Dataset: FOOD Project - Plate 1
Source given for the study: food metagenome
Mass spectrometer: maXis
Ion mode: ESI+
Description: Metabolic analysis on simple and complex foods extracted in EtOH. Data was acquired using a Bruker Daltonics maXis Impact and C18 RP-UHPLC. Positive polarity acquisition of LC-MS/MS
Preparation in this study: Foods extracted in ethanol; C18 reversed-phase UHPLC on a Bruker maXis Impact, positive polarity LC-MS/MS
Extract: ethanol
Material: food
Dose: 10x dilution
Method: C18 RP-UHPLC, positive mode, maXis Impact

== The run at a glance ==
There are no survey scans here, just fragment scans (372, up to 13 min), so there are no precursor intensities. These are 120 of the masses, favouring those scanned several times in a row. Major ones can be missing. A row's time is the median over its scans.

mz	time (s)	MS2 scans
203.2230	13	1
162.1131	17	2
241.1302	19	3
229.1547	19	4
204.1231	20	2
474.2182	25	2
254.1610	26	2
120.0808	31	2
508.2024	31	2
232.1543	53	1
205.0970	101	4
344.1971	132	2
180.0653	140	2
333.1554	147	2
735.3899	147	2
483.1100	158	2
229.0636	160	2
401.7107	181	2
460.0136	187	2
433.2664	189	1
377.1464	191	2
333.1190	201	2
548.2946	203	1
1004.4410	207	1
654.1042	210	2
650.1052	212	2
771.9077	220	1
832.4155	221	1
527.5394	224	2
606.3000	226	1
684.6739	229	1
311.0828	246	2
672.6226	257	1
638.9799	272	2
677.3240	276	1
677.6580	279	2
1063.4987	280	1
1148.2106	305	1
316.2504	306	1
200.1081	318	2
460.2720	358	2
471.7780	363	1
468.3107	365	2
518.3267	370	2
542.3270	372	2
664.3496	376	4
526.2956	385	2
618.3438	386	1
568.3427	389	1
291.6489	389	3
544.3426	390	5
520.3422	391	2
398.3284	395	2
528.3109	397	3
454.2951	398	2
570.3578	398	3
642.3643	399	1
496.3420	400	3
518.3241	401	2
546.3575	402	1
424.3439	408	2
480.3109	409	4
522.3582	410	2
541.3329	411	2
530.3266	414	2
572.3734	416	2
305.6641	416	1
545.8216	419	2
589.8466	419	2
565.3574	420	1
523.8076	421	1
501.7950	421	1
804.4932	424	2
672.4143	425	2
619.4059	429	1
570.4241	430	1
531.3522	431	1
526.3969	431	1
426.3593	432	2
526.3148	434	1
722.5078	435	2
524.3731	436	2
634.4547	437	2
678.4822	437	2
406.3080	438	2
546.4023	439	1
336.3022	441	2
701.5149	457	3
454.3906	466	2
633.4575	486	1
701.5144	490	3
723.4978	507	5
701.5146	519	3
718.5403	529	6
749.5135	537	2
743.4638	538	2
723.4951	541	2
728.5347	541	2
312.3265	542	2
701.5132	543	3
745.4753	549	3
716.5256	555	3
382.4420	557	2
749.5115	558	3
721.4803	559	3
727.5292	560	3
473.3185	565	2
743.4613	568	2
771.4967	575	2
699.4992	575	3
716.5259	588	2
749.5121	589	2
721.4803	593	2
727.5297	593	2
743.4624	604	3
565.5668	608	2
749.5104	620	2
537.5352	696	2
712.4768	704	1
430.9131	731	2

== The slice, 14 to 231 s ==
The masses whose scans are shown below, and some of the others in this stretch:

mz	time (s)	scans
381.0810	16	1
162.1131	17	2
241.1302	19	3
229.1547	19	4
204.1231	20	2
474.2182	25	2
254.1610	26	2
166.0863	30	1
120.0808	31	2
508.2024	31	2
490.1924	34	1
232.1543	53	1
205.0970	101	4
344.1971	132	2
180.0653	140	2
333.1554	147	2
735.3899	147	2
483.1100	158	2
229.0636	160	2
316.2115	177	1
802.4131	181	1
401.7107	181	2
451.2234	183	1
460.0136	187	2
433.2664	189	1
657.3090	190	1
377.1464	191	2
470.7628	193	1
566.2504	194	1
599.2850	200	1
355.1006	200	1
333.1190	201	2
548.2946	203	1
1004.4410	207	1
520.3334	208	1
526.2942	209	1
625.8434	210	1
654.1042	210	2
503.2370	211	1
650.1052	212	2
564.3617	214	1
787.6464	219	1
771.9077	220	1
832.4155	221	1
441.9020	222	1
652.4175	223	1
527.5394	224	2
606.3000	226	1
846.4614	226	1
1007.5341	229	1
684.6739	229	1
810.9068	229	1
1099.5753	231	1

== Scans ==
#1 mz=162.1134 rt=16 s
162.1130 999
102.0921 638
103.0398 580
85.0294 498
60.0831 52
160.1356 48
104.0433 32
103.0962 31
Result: Ion formula C7H16NO3+; adduct and structure open.
Peak assignments: 85.0294 = C4H5O2+; 102.0921 = C5H12NO+; 103.0398 = C4H7O3+; 162.1130 = precursor

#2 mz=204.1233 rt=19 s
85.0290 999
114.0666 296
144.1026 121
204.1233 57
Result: Ion formula C9H18NO4+; adduct and structure open.
Peak assignments: 85.0290 = C4H5O2+; 144.1026 = C7H14NO2+; 204.1233 = precursor

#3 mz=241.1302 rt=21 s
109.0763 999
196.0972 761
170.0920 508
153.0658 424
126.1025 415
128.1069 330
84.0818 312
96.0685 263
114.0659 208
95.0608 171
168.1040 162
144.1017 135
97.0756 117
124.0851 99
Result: [M+H]+ of C10H16N4O3, probably Anserine, Cn1cncc1CC(NC(=O)CCN)C(=O)O. Likely class: Peptidomimetics. A better scan would help confirm this.
Possible structures for C10H16N4O3 [M+H]+ (probability): Anserine, Cn1cncc1CC(NC(=O)CCN)C(=O)O, p=90%; other, p=10%
Peak assignments: 84.0818 = C5H10N+; 95.0608 = C5H7N2+ (*Cc1cncn1C); 109.0763 = C6H9N2+; 114.0659 = C4H8N3O+; 126.1025 = C6H12N3+; 128.1069 = C7H14NO+; 153.0658 = C7H9N2O2+ (*C(Cc1cncn1C)C(=O)O)

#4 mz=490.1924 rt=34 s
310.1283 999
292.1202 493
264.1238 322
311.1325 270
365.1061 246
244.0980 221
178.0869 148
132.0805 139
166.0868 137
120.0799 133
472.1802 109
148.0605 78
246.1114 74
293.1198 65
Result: C21H32NO12+; most likely C21H31NO12 as [M+H]+. No structure assigned.
Possible structures for C21H31NO12 [M+H]+ (probability): O=C(O)C(Cc1ccccc1)NCC1(O)OCC(O)C(OC2OC(CO)C(O)C(O)C2O)C1O, p=24%; O=C(O)C(Cc1ccccc1)NCC1(O)OC(CO)C(OC2OC(CO)C(O)C(O)C2O)C1O (in silico), p=6%; other, p=70%
Peak assignments: 148.0605 = C5H10NO4+; 166.0868 = C9H12NO2+; 178.0869 = C10H12NO2+; 244.0980 = C14H14NO3+; 264.1238 = C14H18NO4+; 292.1202 = C15H18NO5+; 293.1198 = C19H17O3+

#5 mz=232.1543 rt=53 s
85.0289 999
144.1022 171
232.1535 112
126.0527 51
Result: Best ion formula, uncertain: C11H22NO4+.
Peak assignments: 85.0289 = C4H5O2+; 144.1022 = C7H14NO2+; 232.1535 = precursor

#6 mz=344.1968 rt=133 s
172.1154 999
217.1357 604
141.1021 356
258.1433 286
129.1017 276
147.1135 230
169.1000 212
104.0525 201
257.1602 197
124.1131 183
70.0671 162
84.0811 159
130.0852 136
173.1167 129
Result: By mass alone: 147.1135 C6H15N2O2+, 124.1131 C8H14N+, 84.0811 C5H10N+.

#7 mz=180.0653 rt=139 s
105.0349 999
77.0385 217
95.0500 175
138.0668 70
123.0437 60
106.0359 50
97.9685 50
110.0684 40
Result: Ion formula C9H10NO3+; adduct and structure open.
Peak assignments: 77.0385 = C6H5+; 95.0500 = C6H7O+; 105.0349 = C7H5O+

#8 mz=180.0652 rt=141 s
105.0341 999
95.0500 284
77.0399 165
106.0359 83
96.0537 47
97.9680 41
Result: Ion formula C9H10NO3+; adduct and structure open.
Peak assignments: 77.0399 = C6H5+; 95.0500 = C6H7O+; 105.0341 = C7H5O+

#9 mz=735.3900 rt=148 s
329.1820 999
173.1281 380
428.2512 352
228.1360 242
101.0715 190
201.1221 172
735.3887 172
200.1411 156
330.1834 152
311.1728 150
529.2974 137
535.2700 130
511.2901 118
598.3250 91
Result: Best ion formula, uncertain: C30H55N8O13+.
Peak assignments: 101.0715 = C4H9N2O+; 200.1411 = C9H18N3O2+; 228.1360 = C10H18N3O3+; 735.3887 = precursor

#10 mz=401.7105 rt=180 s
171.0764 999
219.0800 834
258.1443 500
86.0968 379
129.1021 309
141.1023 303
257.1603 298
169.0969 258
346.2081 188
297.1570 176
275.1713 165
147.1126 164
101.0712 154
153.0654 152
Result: By mass alone: 101.0712 C4H9N2O+, 86.0968 C5H12N+.

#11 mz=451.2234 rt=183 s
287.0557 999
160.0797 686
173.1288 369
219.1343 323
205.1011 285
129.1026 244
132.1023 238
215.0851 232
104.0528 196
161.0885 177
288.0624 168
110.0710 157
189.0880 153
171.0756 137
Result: C18H35N4O7S+; most likely C18H34N4O7S as [M+H]+. No structure assigned.
Possible structures for C18H34N4O7S [M+H]+ (probability): CSCCC(N)C(=O)NC(C(=O)NC(CO)C(=O)NC(CC(C)C)C(=O)O)C(C)O (in silico), p=12%; CCC(C)C(NC(=O)C(CO)NC(=O)C(NC(=O)C(N)CCSC)C(C)O)C(=O)O (in silico), p=6%; other, p=82%
Peak assignments: 104.0528 = C4H10NS+; 110.0710 = C5H8N3+; 129.1026 = C6H13N2O+; 132.1023 = C6H14NO2+; 160.0797 = C7H14NOS+; 173.1288 = C8H17N2O2+; 189.0880 = C7H13N2O4+; 215.0851 = C9H15N2O2S+; 219.1343 = C9H19N2O4+

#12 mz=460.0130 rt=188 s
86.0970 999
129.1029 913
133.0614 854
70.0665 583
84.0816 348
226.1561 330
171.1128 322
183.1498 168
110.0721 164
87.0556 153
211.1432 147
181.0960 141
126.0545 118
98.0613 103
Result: By mass alone: 98.0613 C5H8NO+, 87.0556 C3H7N2O+, 86.0970 C5H12N+, 84.0816 C5H10N+, 70.0665 C4H8N+.

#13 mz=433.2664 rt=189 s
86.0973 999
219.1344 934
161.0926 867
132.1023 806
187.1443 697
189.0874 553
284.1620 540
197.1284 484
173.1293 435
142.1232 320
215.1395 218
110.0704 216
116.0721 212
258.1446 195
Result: C19H37N4O7+; most likely C19H36N4O7 as [M+H]+. No structure assigned. Likely class: Polypeptides.
Peak assignments: 86.0973 = C5H12N+; 116.0721 = C5H10NO2+; 132.1023 = C6H14NO2+; 142.1232 = C8H16NO+; 161.0926 = C6H13N2O3+; 173.1293 = C8H17N2O2+; 187.1443 = C9H19N2O2+; 189.0874 = C7H13N2O4+; 197.1284 = C10H17N2O2+; 215.1395 = C10H19N2O3+; 219.1344 = C9H19N2O4+; 284.1620 = C13H22N3O4+

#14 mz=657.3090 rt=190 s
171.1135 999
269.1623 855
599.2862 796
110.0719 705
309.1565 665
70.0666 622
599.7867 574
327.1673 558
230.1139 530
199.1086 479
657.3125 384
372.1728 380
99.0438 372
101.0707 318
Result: By mass alone: 101.0707 C4H9N2O+.

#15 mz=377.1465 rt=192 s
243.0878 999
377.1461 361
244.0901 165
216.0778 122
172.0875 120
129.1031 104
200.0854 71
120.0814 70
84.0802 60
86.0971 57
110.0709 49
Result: C17H20N4O6, [M+H]+: Riboflavin or an isomer (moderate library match). Cc1cc2nc3c(=O)[nH]c(=O)nc-3n(CC(O)C(O)C(O)CO)c2cc1C.
Peak assignments: 172.0875 = C10H10N3+; 216.0778 = C11H10N3O2+; 377.1461 = precursor

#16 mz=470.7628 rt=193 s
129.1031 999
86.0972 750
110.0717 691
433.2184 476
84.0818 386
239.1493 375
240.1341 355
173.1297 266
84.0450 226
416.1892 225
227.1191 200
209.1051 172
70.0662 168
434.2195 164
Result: By mass alone: 110.0717 C5H8N3+, 86.0972 C5H12N+, 84.0818 C5H10N+, 84.0450 C4H6NO+, 70.0662 C4H8N+.

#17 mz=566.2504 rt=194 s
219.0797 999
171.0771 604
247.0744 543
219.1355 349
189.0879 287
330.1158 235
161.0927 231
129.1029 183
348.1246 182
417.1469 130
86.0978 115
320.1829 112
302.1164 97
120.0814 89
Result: C22H40N5O10S+; most likely C22H39N5O10S as [M+H]+. No structure assigned.
Peak assignments: 86.0978 = C5H12N+; 120.0814 = C8H10N+; 129.1029 = C6H13N2O+; 161.0927 = C6H13N2O3+; 171.0771 = C7H11N2O3+; 189.0879 = C7H13N2O4+; 219.1355 = C9H19N2O4+; 330.1158 = C9H20N3O10+; 348.1246 = C13H22N3O6S+; 417.1469 = C16H25N4O7S+

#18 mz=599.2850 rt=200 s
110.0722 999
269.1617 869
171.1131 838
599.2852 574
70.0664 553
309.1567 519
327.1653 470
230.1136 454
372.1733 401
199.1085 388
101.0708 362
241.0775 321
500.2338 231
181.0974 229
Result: By mass alone: 101.0708 C4H9N2O+, 70.0664 C4H8N+.

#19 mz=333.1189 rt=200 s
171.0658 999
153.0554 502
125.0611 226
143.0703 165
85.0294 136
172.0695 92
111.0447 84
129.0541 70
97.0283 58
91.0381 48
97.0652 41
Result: Ion formula C14H21O9+; adduct and structure open.
Peak assignments: 85.0294 = C4H5O2+; 97.0283 = C5H5O2+; 97.0652 = C6H9O+; 111.0447 = C6H7O2+; 125.0611 = C7H9O2+; 143.0703 = C7H11O3+; 153.0554 = C8H9O3+; 171.0658 = C8H11O4+

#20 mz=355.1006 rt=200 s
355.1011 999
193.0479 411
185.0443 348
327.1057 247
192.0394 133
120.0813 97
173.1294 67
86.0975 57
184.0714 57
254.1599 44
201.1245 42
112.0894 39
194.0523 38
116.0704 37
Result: Mass differences fit CO to 327.1057, C6H10O5 to 193.0479. By mass alone: 120.0813 C8H10N+, 116.0704 C5H10NO2+, 86.0975 C5H12N+.

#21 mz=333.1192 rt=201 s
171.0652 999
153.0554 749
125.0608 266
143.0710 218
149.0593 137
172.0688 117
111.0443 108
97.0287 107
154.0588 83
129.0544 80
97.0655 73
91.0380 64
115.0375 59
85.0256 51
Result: Ion formula C14H21O9+; adduct and structure open.
Peak assignments: 97.0287 = C5H5O2+; 97.0655 = C6H9O+; 111.0443 = C6H7O2+; 125.0608 = C7H9O2+; 129.0544 = C6H9O3+; 143.0710 = C7H11O3+; 153.0554 = C8H9O3+; 171.0652 = C8H11O4+

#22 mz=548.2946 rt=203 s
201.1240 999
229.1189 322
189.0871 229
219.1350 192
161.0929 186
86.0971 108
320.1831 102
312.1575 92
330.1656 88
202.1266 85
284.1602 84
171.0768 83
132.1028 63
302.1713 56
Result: C23H42N5O10+; most likely C23H41N5O10 as [M+H]+. No structure assigned.
Peak assignments: 86.0971 = C5H12N+; 132.1028 = C6H14NO2+; 161.0929 = C6H13N2O3+; 171.0768 = C7H11N2O3+; 189.0871 = C7H13N2O4+; 201.1240 = C9H17N2O3+; 219.1350 = C9H19N2O4+; 229.1189 = C10H17N2O4+; 302.1713 = C13H24N3O5+; 312.1575 = C14H22N3O5+; 320.1831 = C13H26N3O6+

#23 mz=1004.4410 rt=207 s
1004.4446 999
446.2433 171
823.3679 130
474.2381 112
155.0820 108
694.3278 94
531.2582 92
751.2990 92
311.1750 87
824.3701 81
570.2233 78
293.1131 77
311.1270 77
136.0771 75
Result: By mass alone: 136.0771 C8H10NO+.

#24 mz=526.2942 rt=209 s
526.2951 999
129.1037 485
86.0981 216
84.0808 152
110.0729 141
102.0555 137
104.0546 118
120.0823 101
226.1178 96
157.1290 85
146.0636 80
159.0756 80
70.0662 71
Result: By mass alone: 129.1037 C6H13N2O+, 120.0823 C8H10N+, 102.0555 C4H8NO2+, 84.0808 C5H10N+, 70.0662 C4H8N+.

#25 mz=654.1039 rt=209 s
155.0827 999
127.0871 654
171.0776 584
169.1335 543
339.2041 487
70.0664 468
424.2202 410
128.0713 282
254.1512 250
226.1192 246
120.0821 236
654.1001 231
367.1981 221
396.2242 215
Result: By mass alone: 120.0821 C8H10N+, 70.0664 C4H8N+.

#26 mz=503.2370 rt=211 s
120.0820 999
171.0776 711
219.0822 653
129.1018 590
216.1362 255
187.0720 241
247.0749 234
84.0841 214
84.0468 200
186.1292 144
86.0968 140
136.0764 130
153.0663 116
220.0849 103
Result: By mass alone: 120.0820 C8H10N+, 86.0968 C5H12N+.

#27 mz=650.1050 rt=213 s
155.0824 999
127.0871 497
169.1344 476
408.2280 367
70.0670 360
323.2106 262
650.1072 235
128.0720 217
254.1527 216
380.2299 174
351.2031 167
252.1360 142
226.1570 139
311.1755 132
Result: By mass alone: 128.0720 C6H10NO2+.

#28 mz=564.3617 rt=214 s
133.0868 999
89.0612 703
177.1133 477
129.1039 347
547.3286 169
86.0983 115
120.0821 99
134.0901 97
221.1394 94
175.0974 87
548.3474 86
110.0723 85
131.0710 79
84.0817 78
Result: Ion formula C24H54NO13+; adduct and structure open.
Peak assignments: 89.0612 = C4H9O2+; 131.0710 = C6H11O3+; 133.0868 = C6H13O3+; 175.0974 = C8H15O4+; 177.1133 = C8H17O4+; 221.1394 = C10H21O5+

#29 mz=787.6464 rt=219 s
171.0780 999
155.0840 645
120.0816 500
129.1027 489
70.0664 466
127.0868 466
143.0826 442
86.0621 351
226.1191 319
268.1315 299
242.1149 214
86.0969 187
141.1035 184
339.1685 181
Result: By mass alone: 141.1035 C7H13N2O+, 120.0816 C8H10N+, 86.0969 C5H12N+, 70.0664 C4H8N+.

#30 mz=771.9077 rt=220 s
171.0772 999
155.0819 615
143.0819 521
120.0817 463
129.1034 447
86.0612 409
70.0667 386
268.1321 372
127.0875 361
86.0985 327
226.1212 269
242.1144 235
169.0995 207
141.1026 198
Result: By mass alone: 171.0772 C7H11N2O3+, 143.0819 C6H11N2O2+, 129.1034 C6H13N2O+, 127.0875 C6H11N2O+, 120.0817 C8H10N+, 86.0612 C4H8NO+.

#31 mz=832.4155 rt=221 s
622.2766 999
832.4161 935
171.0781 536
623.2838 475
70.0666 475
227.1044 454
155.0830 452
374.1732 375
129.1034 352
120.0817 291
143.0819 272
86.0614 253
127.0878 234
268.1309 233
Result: By mass alone: 143.0819 C6H11N2O2+, 129.1034 C6H13N2O+, 127.0878 C6H11N2O+, 120.0817 C8H10N+, 86.0614 C4H8NO+.

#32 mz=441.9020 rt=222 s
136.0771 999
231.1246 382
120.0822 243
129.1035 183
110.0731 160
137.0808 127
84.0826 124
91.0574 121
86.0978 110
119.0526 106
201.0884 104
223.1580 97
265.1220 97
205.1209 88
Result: By mass alone: 136.0771 C8H10NO+, 129.1035 C6H13N2O+, 120.0822 C8H10N+, 86.0978 C5H12N+.

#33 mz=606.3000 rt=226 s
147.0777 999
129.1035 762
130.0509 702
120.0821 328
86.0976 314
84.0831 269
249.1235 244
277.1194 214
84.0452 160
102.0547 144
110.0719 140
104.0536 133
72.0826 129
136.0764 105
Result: Best ion formula, uncertain: C29H44N5O7S+. The call may need more than this one scan.
Peak assignments: 84.0452 = C4H6NO+; 86.0976 = C5H12N+; 102.0547 = C4H8NO2+; 104.0536 = C4H10NS+; 110.0719 = C5H8N3+; 120.0821 = C8H10N+; 129.1035 = C6H13N2O+; 130.0509 = C5H8NO3+; 136.0764 = C8H10NO+; 147.0777 = C5H11N2O3+; 277.1194 = C14H17N2O4+

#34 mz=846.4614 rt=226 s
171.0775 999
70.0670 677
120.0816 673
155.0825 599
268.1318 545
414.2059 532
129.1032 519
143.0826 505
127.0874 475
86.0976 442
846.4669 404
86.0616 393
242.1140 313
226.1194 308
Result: By mass alone: 129.1032 C6H13N2O+, 120.0816 C8H10N+, 86.0976 C5H12N+.

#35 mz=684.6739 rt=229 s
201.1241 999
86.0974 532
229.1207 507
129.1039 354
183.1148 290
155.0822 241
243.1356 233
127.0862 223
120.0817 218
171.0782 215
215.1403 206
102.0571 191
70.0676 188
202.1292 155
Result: By mass alone: 129.1039 C6H13N2O+, 120.0817 C8H10N+, 86.0974 C5H12N+.

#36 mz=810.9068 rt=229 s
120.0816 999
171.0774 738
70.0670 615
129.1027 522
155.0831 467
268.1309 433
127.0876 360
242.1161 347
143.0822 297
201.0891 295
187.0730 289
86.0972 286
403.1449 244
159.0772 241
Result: By mass alone: 171.0774 C7H11N2O3+, 159.0772 C6H11N2O3+, 143.0822 C6H11N2O2+, 127.0876 C6H11N2O+, 120.0816 C8H10N+, 86.0972 C5H12N+.

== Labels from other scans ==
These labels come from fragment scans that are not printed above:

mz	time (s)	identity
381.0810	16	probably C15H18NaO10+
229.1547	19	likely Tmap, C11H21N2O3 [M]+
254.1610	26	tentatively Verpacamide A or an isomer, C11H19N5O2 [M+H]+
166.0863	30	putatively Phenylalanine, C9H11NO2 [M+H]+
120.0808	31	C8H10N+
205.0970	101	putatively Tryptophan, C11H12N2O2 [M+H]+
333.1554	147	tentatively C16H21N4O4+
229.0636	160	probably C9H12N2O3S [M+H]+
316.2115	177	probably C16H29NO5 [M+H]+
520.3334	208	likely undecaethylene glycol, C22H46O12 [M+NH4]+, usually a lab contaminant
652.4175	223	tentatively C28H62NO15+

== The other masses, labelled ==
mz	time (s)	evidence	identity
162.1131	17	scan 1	C7H16NO3+
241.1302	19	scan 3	likely Anserine, C10H16N4O3 [M+H]+
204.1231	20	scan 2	C9H18NO4+
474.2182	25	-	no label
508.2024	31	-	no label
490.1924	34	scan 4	probably C21H31NO12 [M+H]+
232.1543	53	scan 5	tentatively C11H22NO4+
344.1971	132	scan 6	no label
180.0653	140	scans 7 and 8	C9H10NO3+
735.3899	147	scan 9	tentatively C30H55N8O13+
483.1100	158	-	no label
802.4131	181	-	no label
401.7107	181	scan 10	no label
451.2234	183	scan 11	probably C18H34N4O7S [M+H]+
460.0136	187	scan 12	no label
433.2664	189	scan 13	probably C19H36N4O7 [M+H]+
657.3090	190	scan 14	no label
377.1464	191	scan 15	tentatively Riboflavin or an isomer, C17H20N4O6 [M+H]+
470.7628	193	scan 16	no label
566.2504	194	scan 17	probably C22H39N5O10S [M+H]+
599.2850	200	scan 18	no label
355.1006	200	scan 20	no label
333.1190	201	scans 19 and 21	C14H21O9+
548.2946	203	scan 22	probably C23H41N5O10 [M+H]+
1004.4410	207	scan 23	no label
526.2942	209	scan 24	no label
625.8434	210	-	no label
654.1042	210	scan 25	no label
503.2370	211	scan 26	no label
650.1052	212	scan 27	no label
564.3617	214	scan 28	C24H54NO13+
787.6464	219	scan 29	no label
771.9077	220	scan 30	no label
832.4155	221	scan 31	no label
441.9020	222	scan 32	no label
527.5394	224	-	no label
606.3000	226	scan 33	tentatively C29H44N5O7S+
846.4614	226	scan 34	no label
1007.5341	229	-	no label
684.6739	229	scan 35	no label
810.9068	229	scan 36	no label
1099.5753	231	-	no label